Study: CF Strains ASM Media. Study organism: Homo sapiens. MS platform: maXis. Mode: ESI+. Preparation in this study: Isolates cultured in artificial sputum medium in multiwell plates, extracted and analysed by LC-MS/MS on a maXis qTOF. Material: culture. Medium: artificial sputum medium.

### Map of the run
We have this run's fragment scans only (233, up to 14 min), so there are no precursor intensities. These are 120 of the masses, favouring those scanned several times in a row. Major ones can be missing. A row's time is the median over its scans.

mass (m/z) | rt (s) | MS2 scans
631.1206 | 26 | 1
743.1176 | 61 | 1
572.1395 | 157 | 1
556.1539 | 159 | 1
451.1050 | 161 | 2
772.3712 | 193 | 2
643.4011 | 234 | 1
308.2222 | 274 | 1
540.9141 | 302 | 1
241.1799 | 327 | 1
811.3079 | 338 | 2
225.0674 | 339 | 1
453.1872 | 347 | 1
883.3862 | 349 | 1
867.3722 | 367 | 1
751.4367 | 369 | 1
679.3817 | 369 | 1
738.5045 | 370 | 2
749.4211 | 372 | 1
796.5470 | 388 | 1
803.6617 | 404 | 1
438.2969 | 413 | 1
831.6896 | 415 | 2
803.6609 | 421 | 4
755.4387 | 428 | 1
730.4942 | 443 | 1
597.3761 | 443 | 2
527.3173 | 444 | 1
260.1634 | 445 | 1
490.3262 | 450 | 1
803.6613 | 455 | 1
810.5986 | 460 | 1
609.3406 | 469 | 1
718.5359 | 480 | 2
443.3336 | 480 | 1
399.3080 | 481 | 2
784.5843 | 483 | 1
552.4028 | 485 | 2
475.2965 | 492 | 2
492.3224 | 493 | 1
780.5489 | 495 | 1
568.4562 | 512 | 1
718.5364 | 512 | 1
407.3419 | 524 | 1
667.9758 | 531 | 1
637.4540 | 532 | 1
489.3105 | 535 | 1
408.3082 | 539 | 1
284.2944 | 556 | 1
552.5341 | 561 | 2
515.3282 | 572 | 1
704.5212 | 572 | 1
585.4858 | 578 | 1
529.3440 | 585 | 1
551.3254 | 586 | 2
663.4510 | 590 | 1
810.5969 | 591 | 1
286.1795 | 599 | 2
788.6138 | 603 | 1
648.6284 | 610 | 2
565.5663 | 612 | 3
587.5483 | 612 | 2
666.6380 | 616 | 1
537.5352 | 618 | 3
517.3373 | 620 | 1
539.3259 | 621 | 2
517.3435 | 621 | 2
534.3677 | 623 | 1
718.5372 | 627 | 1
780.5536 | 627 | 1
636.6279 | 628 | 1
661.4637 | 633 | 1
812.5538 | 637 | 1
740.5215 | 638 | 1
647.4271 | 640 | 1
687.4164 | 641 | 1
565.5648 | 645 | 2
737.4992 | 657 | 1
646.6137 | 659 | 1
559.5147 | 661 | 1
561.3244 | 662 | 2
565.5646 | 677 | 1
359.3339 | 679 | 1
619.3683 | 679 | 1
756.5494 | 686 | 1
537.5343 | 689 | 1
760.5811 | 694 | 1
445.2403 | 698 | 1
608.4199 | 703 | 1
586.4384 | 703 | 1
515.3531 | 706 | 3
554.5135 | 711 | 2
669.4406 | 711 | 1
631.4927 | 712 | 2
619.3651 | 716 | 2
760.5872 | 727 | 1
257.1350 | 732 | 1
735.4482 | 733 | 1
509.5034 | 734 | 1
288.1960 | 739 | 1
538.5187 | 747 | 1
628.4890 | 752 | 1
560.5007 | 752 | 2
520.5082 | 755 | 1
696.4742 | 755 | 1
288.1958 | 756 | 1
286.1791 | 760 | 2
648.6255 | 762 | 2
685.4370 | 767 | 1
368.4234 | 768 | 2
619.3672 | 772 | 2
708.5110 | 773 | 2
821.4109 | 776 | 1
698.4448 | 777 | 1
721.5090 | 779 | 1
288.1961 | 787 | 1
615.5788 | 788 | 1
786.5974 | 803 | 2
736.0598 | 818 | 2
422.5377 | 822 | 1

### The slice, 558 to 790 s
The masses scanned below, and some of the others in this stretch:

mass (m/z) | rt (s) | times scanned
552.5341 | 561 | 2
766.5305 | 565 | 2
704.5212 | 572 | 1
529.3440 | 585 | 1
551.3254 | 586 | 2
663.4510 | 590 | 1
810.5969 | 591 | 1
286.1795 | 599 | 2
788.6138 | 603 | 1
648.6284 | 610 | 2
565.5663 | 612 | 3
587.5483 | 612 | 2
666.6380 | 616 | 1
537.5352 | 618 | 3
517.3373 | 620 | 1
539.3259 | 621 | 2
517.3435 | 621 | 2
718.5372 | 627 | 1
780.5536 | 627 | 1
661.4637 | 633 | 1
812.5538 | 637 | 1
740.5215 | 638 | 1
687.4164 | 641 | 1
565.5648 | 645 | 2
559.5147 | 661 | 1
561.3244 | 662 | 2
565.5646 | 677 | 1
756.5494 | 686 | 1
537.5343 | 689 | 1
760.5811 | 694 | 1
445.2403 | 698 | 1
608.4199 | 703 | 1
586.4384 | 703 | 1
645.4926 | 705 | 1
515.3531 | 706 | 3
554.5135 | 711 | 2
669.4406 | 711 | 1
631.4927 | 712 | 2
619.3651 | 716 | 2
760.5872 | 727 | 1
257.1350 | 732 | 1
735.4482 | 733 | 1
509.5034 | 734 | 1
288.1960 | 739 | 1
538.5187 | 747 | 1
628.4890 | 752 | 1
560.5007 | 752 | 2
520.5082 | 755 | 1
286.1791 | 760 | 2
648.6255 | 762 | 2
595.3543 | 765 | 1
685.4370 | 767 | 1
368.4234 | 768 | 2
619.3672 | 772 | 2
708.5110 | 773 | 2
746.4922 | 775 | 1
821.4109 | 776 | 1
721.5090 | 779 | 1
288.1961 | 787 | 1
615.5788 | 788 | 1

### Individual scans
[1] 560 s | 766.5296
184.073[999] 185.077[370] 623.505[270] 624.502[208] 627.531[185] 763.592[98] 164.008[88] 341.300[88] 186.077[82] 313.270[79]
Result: Ion formula probably C43H75NO8P+. What was isolated is the M+2 isotope of that ion.

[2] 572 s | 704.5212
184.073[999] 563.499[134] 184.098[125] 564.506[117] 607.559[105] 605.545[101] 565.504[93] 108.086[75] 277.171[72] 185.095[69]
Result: Ion formula C38H75NO8P+; adduct and structure open. Likely class: Glycerophospholipids.
Peak assignments:
184.073 C5H15NO4P+
184.098 C9H14NO3+
185.095 C13H13O+

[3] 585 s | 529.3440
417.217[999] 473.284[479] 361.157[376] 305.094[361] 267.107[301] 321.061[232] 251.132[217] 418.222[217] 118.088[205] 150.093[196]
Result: Neutral losses: C4H8 to 473.284.

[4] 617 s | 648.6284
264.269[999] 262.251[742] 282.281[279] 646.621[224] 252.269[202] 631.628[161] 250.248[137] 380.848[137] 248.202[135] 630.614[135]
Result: [M+H]+ of Cer 42:2;O2, C42H81NO3 (rule-based lipid annotation).
Peak assignments:
248.202 C16H26NO+
252.269 C17H34N+
262.251 C18H32N+
264.269 C18H34N+
282.281 C18H36NO+
630.614 C42H80NO2+ (loss of H2O)

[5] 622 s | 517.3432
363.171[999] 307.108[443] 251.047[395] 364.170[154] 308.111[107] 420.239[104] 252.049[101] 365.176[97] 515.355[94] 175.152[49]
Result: Ion C31H50O4P+, likely [M+H]+ of C31H49O4P; structure open.
Structure candidates for C31H49O4P [M+H]+, most likely first:
CC(C)OP(=O)(Oc1ccc(C(C)(C)C)cc1C(C)(C)C)Oc1ccc(C(C)(C)C)cc1C(C)(C)C (in silico) 0.14
CCCOP(=O)(Oc1ccc(C(C)(C)C)cc1C(C)(C)C)Oc1ccc(C(C)(C)C)cc1C(C)(C)C (in silico) 0.06
other 0.80
Peak assignments:
307.108 C16H20O4P+
363.171 C20H28O4P+ (loss of C11H22)

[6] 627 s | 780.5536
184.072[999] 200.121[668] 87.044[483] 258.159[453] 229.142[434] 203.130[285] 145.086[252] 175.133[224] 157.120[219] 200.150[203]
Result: PC 36:5, C44H78NO8P, [M+H]+; phosphatidylcholine by its class-specific fragments. Sum composition; the individual chains are not resolved.
Peak assignments:
87.044 C4H7O2+
145.086 C7H13O3+
175.133 C9H19O3+
184.072 C5H15NO4P+
229.142 C12H21O4+

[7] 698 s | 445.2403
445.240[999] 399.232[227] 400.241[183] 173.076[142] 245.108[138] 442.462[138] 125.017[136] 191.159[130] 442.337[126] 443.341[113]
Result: Ion formula probably C24H31F2N4O2+.

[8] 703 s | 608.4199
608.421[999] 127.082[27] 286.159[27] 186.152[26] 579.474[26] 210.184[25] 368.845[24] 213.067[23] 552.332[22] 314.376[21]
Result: Ion formula probably C36H60NNaO3P+. Another ion of the same compound would help confirm this.

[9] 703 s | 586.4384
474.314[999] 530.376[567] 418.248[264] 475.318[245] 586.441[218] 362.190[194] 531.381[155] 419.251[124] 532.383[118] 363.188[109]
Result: Ion C36H61NO3P+, likely [M+H]+ of C36H60NO3P; structure open. Likely class: Benzene and substituted derivatives.
Structure candidates for C36H60NO3P [M+H]+, most likely first:
CCCCN(CCCC)P(=O)(Oc1ccc(C(C)(C)C)cc1C(C)(C)C)Oc1ccc(C(C)(C)C)cc1C(C)(C)C (in silico) 0.11
CC(C)(C)c1cc(C(C)(C)C)c(OP(N)(=O)Oc2c(C(C)(C)C)cc(C(C)(C)C)cc2C(C)(C)C)c(C(C)(C)C)c1 (in silico) 0.03
other 0.86
Peak assignments:
362.190 C20H29NO3P+
418.248 C24H37NO3P+ (loss of C12H24)
474.314 C28H45NO3P+ (loss of C8H16)
530.376 C32H53NO3P+ (loss of C4H8)
586.441 C36H61NO3P+ (precursor)

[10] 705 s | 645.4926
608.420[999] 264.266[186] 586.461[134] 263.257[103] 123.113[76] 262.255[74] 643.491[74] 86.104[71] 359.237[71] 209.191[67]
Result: Ion formula probably C35H70N2O6P+. A better scan would help confirm this. Much of the strong signal is not assigned to this ion.

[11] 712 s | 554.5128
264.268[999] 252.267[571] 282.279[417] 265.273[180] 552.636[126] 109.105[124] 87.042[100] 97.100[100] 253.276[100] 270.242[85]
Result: Likely the lipid Cer 34:1;O3 (C34H67NO4, [M+H]+).
Peak assignments:
97.100 C7H13+
252.267 C17H34N+
264.268 C18H34N+
270.242 C16H32NO2+
282.279 C18H36NO+

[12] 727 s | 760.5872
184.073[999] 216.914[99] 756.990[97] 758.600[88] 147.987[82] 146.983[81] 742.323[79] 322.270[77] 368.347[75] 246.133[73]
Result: Likely the lipid PC 34:1 (C42H82NO8P, [M+H]+).
Peak assignments:
146.983 C4H4O4P+
184.073 C5H15NO4P+
246.133 C11H20NO5+

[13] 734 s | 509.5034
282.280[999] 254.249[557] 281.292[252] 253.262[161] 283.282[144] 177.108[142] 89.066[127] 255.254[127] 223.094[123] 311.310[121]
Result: Tentative formulas, best first: C32H65N2O2+, score 0.24.

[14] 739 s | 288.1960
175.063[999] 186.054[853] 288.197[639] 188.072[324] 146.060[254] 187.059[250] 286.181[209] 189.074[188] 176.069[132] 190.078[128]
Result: Ion formula C18H26NO2+; adduct and structure open. A better scan would help confirm this.

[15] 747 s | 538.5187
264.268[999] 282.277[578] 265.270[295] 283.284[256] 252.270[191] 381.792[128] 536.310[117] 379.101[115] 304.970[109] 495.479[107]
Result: Level 3: Cer 18:1;O2/16:0 | C34H67NO3 | [M+H]+.
Peak assignments:
252.270 C17H34N+
264.268 C18H34N+
495.479 C32H63O3+ (loss of C2H5N)

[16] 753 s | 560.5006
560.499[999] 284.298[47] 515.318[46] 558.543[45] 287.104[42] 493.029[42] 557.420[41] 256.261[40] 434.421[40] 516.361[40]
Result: Appears at about the same time as scan 15, and together they fit one molecule, C34H67NO3, as [M+H]+ there and [M+Na]+ here. So this ion is probably C34H67NNaO3+.

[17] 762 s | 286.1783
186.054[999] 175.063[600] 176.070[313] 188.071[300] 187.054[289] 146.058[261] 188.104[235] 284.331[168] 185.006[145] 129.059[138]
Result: Ion C18H24NO2+, likely [M+H]+ of C18H23NO2; structure open. A better scan would help confirm this.
Peak assignments:
176.070 C10H10NO2+ (loss of C8H14)
186.054 C11H8NO2+ (loss of C7H16)
188.071 C11H10NO2+ (loss of C7H14)

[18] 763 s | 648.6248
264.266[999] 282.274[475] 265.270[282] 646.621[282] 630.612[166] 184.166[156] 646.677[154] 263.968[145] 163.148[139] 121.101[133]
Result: Ion formula probably C42H82NO3+. Much of the strong signal is not assigned to this ion.

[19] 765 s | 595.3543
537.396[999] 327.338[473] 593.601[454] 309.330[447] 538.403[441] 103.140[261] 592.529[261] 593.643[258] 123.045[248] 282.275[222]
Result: By mass alone: 123.045 C7H7O2+.

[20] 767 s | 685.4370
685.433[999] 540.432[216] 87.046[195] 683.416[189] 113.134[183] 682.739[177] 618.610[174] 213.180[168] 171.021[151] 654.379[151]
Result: Ion formula C42H63NaO4P+; adduct and structure open. Another ion of the same compound would help confirm this.

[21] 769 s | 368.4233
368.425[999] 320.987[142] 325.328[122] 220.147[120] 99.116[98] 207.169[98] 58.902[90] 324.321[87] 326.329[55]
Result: Ion formula C25H54N+; adduct and structure open. A better scan would help confirm this.

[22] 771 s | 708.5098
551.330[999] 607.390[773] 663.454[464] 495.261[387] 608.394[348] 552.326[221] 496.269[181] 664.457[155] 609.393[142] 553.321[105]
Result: Neutral losses: C2H7N to 663.454. Tentative formulas, best first: C37H76NO7P2+, score 0.16.

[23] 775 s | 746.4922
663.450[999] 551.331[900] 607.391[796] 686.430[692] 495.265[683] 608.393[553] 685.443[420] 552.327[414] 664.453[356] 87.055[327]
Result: By mass alone: 87.055 C3H7N2O+.

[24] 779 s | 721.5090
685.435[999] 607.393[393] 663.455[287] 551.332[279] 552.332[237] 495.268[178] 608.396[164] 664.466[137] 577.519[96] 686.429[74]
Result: Ion formula probably C44H70N2O4P+. Another ion of the same compound would help confirm this.
Peak assignments:
495.268 C30H40O4P+
551.332 C34H48O4P+ (loss of C10H22N2)
607.393 C38H56O4P+ (loss of C6H14N2)
663.455 C42H64O4P+ (loss of C2H6N2)

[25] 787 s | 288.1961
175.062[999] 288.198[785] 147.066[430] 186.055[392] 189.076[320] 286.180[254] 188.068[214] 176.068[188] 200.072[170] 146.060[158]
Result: Ion formula C18H26NO2+; adduct and structure open.

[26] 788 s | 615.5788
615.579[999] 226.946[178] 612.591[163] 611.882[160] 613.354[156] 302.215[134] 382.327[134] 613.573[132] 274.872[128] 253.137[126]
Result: Ion formula probably C38H76N2NaO2+. Another ion of the same compound would help confirm this. Much of the strong signal is not assigned to this ion.

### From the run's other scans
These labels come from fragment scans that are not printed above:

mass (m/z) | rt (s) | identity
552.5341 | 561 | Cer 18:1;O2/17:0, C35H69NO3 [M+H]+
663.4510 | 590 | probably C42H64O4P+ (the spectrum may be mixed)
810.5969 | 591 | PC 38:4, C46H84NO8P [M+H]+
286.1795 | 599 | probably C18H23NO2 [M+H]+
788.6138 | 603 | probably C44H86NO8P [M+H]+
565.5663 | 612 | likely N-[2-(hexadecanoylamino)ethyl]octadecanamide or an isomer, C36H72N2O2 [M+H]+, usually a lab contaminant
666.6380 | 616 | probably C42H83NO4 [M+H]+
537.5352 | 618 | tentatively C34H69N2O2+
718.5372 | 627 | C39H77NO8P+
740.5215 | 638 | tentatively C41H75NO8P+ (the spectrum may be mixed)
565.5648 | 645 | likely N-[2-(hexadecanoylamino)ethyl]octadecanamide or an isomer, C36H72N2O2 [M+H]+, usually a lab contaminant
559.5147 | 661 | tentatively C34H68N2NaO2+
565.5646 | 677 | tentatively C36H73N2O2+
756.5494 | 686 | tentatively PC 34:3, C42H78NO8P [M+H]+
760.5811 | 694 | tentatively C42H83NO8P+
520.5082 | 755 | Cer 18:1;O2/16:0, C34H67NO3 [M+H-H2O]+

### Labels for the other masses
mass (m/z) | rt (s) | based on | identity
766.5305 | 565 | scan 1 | perhaps an isotope peak of C43H75NO8P+
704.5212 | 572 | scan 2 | C38H75NO8P+
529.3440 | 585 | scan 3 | unassigned
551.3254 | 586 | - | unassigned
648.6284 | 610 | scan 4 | Cer 42:2;O2, C42H81NO3 [M+H]+
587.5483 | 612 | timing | probably [M+Na]+ of the molecule that gives 565.5663 (likely N-[2-(hexadecanoylamino)ethyl]octadecanamide or an isomer), usually a lab contaminant
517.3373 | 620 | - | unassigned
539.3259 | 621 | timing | probably [M+Na]+ of the molecule that gives 517.3435 (C31H49O4P)
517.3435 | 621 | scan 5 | probably C31H49O4P [M+H]+
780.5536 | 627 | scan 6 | PC 36:5, C44H78NO8P [M+H]+
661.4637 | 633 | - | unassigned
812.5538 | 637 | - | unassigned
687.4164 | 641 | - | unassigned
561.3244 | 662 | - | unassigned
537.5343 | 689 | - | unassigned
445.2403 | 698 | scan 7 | tentatively C24H31F2N4O2+
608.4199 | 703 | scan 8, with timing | probably [M+Na]+ of the molecule that gives 586.4384 (C36H60NO3P)
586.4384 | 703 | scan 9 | probably C36H60NO3P [M+H]+
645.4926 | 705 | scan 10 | tentatively C35H70N2O6P+ (the spectrum may be mixed)
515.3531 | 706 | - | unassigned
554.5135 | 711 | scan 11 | likely Cer 34:1;O3, C34H67NO4 [M+H]+
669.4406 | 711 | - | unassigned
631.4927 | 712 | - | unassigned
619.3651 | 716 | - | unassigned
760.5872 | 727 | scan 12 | likely PC 34:1, C42H82NO8P [M+H]+
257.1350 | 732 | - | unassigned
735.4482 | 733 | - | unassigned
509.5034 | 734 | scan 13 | unassigned
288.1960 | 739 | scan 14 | probably C18H26NO2+
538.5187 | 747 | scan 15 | Cer 18:1;O2/16:0, C34H67NO3 [M+H]+
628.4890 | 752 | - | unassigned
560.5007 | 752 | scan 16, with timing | probably [M+Na]+ of the molecule that gives 538.5187 (Cer 18:1;O2/16:0)
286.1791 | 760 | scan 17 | probably C18H23NO2 [M+H]+
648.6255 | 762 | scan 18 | tentatively C42H82NO3+ (the spectrum may be mixed)
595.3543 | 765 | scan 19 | unassigned
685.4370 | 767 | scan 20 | probably C42H63NaO4P+
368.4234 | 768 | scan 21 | probably C25H54N+
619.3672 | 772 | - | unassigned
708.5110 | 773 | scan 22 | unassigned
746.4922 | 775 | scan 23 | unassigned
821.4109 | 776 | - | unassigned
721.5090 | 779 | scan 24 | tentatively C44H70N2O4P+
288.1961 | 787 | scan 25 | probably C18H26NO2+
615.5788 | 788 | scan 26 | tentatively C38H76N2NaO2+ (the spectrum may be mixed)

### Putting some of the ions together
- At 612 s, 2 masses probably come from one molecule, likely N-[2-(hexadecanoylamino)ethyl]octadecanamide or an isomer (C36H72N2O2), usually a lab contaminant: 565.5663 [M+H]+ and 587.5483 [M+Na]+.
- At 621 s, 2 masses probably come from one molecule, C31H49O4P: 517.3435 [M+H]+ and 539.3259 [M+Na]+.
- At 703 s, 2 masses probably come from one molecule, C36H60NO3P: 586.4384 [M+H]+ and 608.4199 [M+Na]+.
- At 747 s, 2 masses probably come from one molecule, Cer 18:1;O2/16:0 (C34H67NO3): 538.5187 [M+H]+ and 560.5007 [M+Na]+.